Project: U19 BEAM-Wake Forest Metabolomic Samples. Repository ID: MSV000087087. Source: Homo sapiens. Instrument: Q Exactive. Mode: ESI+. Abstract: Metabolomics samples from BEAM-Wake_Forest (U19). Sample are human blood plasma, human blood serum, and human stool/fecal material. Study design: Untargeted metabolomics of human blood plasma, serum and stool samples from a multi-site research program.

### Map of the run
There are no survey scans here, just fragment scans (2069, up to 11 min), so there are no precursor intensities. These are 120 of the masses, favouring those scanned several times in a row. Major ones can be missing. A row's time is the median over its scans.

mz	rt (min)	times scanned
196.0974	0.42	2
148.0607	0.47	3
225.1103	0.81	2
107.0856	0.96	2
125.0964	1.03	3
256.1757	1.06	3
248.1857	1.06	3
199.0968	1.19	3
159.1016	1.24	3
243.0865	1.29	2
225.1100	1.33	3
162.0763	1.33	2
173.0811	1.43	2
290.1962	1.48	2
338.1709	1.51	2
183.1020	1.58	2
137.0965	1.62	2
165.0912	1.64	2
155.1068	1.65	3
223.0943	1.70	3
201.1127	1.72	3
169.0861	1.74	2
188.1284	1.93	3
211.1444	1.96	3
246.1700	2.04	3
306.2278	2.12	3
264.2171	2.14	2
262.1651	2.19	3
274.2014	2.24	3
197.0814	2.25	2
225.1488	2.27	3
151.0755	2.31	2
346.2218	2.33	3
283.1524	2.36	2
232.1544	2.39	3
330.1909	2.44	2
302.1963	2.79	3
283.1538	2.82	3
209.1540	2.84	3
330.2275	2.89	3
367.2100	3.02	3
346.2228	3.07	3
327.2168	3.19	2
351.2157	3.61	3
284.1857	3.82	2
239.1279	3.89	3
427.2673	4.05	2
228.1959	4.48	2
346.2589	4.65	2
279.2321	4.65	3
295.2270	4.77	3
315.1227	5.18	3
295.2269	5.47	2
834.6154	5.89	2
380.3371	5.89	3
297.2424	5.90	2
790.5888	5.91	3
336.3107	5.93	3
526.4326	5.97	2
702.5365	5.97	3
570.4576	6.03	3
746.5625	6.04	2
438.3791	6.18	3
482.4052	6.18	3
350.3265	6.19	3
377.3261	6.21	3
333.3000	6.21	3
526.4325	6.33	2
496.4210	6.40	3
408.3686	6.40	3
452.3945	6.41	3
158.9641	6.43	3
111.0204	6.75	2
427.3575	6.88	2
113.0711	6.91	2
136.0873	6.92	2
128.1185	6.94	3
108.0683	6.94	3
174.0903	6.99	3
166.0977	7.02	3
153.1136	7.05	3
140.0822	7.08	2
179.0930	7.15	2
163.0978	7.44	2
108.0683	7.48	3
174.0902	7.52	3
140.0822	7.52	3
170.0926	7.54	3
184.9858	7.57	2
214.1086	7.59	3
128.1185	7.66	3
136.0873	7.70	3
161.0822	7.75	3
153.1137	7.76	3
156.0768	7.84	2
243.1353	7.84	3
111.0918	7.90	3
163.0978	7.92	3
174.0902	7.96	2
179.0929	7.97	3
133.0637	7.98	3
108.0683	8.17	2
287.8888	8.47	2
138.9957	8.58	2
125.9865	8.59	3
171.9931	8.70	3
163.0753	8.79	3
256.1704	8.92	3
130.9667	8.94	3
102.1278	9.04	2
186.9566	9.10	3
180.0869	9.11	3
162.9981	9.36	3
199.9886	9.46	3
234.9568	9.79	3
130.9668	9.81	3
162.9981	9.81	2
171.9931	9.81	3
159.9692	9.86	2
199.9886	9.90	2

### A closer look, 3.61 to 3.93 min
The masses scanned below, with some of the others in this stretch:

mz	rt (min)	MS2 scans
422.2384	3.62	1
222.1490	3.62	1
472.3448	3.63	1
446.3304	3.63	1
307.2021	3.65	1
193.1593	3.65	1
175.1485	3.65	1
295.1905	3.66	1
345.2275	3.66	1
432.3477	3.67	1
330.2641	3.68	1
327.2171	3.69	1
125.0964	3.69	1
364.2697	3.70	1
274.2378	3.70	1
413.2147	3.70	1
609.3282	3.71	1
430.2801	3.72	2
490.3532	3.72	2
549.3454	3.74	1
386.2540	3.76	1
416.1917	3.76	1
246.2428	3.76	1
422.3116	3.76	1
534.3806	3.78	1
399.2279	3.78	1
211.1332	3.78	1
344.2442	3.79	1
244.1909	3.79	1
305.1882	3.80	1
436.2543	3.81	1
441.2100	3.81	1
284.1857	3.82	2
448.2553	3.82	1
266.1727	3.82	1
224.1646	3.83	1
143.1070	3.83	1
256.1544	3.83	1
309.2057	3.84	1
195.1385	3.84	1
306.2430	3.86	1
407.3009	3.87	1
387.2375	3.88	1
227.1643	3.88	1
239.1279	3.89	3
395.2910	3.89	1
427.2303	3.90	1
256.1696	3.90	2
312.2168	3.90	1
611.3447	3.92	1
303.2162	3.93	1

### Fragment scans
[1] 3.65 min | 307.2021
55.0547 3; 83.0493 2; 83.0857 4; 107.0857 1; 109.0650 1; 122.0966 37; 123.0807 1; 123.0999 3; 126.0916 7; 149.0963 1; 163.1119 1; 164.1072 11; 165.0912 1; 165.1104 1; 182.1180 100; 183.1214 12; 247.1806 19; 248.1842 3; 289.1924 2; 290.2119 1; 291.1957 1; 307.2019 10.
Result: Ion formula probably C17H27N2O3+. Estimated probability 0.51.

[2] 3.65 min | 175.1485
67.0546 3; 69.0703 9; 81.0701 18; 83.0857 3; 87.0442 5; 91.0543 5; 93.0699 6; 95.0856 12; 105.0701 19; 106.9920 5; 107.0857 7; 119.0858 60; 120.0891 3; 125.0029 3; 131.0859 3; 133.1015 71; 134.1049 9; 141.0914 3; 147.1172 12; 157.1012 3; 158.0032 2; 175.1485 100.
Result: Composition C13H19+; not identified further. Estimated probability 1.00.

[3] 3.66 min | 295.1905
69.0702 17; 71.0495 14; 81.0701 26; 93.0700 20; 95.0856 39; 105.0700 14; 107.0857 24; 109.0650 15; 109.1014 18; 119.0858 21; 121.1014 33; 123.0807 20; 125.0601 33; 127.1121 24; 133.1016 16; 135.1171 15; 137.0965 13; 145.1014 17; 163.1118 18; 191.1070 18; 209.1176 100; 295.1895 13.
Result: C17H27O4+; most likely C17H26O4 as [M+H]+. No structure assigned. Estimated probability 0.86.

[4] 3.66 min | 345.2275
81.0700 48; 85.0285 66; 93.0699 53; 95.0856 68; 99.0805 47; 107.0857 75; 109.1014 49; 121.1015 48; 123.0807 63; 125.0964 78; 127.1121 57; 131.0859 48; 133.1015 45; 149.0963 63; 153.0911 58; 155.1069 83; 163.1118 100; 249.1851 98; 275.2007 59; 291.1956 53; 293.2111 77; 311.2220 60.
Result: Composition C18H33O6+; not identified further. Estimated probability 0.94.

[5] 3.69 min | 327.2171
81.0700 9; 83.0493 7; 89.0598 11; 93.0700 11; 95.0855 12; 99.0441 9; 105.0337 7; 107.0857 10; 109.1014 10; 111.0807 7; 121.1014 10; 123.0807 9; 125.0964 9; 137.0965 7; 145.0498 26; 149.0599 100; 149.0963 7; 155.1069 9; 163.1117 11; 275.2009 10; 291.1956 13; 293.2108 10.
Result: Fragment formulas: 291.1956 C18H27O3+, 149.0599 C9H9O2+, 145.0498 C6H9O4+, 95.0855 C7H11+. Composition C18H31O5+; not identified further. Estimated probability 0.93.

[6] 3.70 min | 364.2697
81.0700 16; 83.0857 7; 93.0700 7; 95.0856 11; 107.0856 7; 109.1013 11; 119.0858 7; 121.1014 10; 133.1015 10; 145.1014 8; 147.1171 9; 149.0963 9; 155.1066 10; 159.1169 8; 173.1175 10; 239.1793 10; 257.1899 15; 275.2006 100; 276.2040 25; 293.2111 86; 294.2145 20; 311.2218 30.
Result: Fragment formulas: 311.2218 C18H31O4+, 293.2111 C18H29O3+, 275.2006 C18H27O2+, 81.0700 C6H9+. C18H38NO6+; most likely C18H34O6 as [M+NH4]+. No structure assigned. Estimated probability 0.96.
Ranked candidates for C18H34O6 [M+NH4]+:
  Phloionic acid, O=C(O)CCCCCCCC(O)C(O)CCCCCCCC(=O)O: 0.46
  none of these: 0.54

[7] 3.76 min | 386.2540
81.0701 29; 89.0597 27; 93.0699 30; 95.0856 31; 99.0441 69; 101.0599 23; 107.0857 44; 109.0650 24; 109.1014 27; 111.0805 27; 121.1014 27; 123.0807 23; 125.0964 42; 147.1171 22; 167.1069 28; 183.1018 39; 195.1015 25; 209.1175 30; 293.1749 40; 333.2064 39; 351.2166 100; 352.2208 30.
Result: C20H36NO6+; most likely C20H32O6 as [M+NH4]+. No structure assigned. Estimated probability 0.96.

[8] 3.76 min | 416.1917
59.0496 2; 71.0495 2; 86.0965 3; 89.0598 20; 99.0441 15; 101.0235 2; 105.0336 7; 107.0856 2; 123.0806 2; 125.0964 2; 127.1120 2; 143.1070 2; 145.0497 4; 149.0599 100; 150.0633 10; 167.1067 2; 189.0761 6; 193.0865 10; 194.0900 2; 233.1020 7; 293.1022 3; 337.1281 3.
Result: Fragment formulas: 193.0865 C11H13O3+, 149.0599 C9H9O2+, 99.0441 C5H7O2+, 89.0598 C4H9O2+. C19H30NO9+; most likely C19H26O9 as [M+NH4]+. No structure assigned. Estimated probability 0.97.
Ranked candidates for C19H26O9 [M+NH4]+:
  O=C(CCC(=O)OCCOCCOC(=O)c1ccccc1)OCCOCCO (in silico): 0.21
  none of these: 0.79

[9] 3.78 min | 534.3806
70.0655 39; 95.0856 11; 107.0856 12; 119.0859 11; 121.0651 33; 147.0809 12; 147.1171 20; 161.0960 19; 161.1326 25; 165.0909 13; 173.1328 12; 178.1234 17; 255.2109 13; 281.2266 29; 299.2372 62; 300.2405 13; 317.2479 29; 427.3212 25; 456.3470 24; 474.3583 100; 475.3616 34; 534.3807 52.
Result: Tentative formulas, best first: C31H52NO6+ 0.87. If C31H52NO6+: assigned ions: 474.3583 C29H48NO4+, 299.2372 C21H31O+, 70.0655 C4H8N+.

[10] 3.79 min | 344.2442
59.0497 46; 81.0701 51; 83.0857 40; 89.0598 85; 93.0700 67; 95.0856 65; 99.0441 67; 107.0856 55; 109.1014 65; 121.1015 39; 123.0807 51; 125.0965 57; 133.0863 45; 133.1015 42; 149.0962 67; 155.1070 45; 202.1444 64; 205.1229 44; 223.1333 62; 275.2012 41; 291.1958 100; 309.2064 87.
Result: Assigned ions: 309.2064 C18H29O4+, 291.1958 C18H27O3+, 149.0962 C10H13O+, 99.0441 C5H7O2+, 95.0856 C7H11+, 93.0700 C7H9+. Composition C18H34NO5+; not identified further. Estimated probability 0.93.

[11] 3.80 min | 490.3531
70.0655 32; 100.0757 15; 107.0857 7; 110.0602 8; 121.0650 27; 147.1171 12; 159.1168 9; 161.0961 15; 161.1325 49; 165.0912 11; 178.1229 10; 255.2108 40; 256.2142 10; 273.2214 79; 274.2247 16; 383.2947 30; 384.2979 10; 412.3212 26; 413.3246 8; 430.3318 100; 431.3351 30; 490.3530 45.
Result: Fragments: 430.3318 C27H44NO3+, 273.2214 C19H29O+, 161.1325 C12H17+. Composition C29H48NO5+; not identified further. Estimated probability 1.00.

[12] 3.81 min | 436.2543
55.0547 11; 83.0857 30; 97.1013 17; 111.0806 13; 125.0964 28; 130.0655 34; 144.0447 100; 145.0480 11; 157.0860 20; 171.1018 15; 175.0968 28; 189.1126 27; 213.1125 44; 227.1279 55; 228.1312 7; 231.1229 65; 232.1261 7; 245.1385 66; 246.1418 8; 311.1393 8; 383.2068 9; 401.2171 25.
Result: Composition C20H38NO9+; not identified further. Estimated probability 0.98.

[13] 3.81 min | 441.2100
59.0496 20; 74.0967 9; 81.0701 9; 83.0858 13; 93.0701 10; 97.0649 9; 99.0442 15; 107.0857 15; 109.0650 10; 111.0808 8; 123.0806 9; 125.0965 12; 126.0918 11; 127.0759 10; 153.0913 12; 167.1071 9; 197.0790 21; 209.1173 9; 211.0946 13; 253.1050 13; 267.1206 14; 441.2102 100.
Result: C20H34NaO9+; most likely C20H34O9 as [M+Na]+. No structure assigned. Estimated probability 0.90.

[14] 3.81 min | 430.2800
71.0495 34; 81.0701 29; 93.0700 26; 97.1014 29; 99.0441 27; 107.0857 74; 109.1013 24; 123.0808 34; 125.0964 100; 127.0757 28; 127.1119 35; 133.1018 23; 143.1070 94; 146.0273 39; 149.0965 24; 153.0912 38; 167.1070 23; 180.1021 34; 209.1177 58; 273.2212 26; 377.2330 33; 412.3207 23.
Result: Composition C22H40NO7+; not identified further. Estimated probability 0.99.

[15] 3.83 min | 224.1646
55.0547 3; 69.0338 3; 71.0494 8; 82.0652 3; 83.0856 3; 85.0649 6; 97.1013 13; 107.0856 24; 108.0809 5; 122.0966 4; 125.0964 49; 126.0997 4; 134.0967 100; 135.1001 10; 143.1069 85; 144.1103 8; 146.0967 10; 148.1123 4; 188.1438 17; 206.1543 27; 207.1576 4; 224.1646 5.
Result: Fragment formulas: 206.1543 C13H20NO+, 188.1438 C13H18N+, 143.1069 C8H15O2+, 134.0967 C9H12N+, 125.0964 C8H13O+, 107.0856 C8H11+. Composition C13H22NO2+; not identified further. Estimated probability 1.00.

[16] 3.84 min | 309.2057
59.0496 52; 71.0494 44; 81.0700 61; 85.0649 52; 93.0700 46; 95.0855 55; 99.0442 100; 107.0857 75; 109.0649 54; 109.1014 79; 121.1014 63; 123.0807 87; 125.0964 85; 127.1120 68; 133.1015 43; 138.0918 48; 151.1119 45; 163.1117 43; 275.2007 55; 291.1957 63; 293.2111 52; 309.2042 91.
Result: Fragment formulas: 123.0807 C8H11O+, 99.0442 C5H7O2+. Composition C18H29O4+; not identified further. Estimated probability 1.00.

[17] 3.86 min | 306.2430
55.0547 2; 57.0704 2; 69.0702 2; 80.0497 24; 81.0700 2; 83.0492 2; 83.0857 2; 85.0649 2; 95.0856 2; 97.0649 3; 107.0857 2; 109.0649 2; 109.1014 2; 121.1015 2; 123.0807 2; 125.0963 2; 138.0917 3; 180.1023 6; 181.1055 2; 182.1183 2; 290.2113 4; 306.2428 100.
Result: Composition C19H32NO2+; not identified further. Estimated probability 1.00.

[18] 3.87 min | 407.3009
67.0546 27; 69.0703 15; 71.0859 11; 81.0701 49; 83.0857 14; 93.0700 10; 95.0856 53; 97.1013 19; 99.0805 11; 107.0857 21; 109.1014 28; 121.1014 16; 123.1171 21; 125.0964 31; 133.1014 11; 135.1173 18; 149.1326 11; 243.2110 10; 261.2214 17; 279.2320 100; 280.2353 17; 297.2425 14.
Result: Peaks explained: 279.2320 C18H31O2+, 95.0856 C7H11+. C21H43O7+; most likely C21H42O7 as [M+H]+. No structure assigned. Estimated probability 0.74.

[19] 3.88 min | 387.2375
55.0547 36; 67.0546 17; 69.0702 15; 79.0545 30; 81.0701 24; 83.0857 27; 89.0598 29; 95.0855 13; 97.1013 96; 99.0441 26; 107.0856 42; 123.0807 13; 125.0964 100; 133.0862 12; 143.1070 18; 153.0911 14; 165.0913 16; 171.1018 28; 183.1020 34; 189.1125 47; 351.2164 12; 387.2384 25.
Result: Composition C20H35O7+; not identified further. Estimated probability 1.00.

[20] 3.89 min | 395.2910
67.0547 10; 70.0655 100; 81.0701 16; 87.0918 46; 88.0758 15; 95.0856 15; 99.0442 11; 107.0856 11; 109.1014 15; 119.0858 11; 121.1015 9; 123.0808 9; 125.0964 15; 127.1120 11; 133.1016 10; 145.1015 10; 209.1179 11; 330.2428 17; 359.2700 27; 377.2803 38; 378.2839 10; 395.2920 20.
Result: C22H39N2O4+; most likely C22H38N2O4 as [M+H]+. No structure assigned. Estimated probability 0.79.

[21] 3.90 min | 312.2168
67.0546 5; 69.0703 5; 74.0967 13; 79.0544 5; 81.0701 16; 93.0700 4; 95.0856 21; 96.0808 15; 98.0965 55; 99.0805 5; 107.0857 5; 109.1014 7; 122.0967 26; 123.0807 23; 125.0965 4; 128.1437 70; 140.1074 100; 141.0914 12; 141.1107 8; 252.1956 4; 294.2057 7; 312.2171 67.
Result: Composition C17H30NO4+; not identified further. Estimated probability 0.99.

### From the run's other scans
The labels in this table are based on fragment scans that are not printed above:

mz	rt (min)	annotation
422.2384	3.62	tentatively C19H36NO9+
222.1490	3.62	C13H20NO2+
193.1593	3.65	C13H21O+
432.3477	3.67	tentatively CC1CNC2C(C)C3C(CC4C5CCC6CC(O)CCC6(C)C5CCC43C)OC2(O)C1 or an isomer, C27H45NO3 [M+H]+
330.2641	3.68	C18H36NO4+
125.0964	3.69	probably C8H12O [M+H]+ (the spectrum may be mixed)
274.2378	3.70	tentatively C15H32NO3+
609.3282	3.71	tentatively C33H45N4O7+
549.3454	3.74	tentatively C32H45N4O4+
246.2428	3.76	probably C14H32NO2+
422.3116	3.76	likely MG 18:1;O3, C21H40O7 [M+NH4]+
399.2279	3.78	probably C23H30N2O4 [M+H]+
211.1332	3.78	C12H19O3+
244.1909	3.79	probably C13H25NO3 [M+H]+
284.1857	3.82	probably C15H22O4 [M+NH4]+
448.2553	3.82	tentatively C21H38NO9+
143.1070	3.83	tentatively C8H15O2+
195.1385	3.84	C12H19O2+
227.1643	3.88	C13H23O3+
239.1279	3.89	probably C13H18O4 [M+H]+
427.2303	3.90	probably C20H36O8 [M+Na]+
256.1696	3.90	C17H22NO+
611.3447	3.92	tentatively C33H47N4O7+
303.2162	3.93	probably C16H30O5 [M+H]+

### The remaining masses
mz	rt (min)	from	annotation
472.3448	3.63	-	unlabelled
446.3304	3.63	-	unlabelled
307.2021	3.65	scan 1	tentatively C17H27N2O3+
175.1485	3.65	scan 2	C13H19+
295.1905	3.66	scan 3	probably C17H26O4 [M+H]+
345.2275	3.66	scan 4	C18H33O6+
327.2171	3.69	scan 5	C18H31O5+
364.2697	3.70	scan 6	probably C18H34O6 [M+NH4]+
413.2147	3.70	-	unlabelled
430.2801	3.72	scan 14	C22H40NO7+
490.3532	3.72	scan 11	C29H48NO5+
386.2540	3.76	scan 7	probably C20H32O6 [M+NH4]+
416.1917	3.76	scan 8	probably C19H26O9 [M+NH4]+
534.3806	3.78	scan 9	unlabelled
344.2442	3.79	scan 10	C18H34NO5+
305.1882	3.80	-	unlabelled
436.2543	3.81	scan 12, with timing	probably [M+NH4]+ of the molecule that gives 441.2100 (C20H34O9)
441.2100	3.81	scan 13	probably C20H34O9 [M+Na]+
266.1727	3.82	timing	probably [M+Na]+ of the molecule that gives 244.1909 (C13H25NO3)
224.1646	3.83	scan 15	C13H22NO2+
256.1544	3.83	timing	probably [M+NH4]+ of the molecule that gives 239.1279 (C13H18O4)
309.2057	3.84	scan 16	C18H29O4+
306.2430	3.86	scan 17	C19H32NO2+
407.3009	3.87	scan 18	probably C21H42O7 [M+H]+
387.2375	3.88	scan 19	C20H35O7+
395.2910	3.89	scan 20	probably C22H38N2O4 [M+H]+
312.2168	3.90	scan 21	C17H30NO4+

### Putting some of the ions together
- At 3.79 min, 2 masses probably come from one molecule, C13H25NO3: 244.1909 [M+H]+ and 266.1727 [M+Na]+.
- At 3.81 min, 2 masses probably come from one molecule, C20H34O9: 441.2100 [M+Na]+ and 436.2543 [M+NH4]+.
- At 3.89 min, 2 masses probably come from one molecule, C13H18O4: 239.1279 [M+H]+ and 256.1544 [M+NH4]+.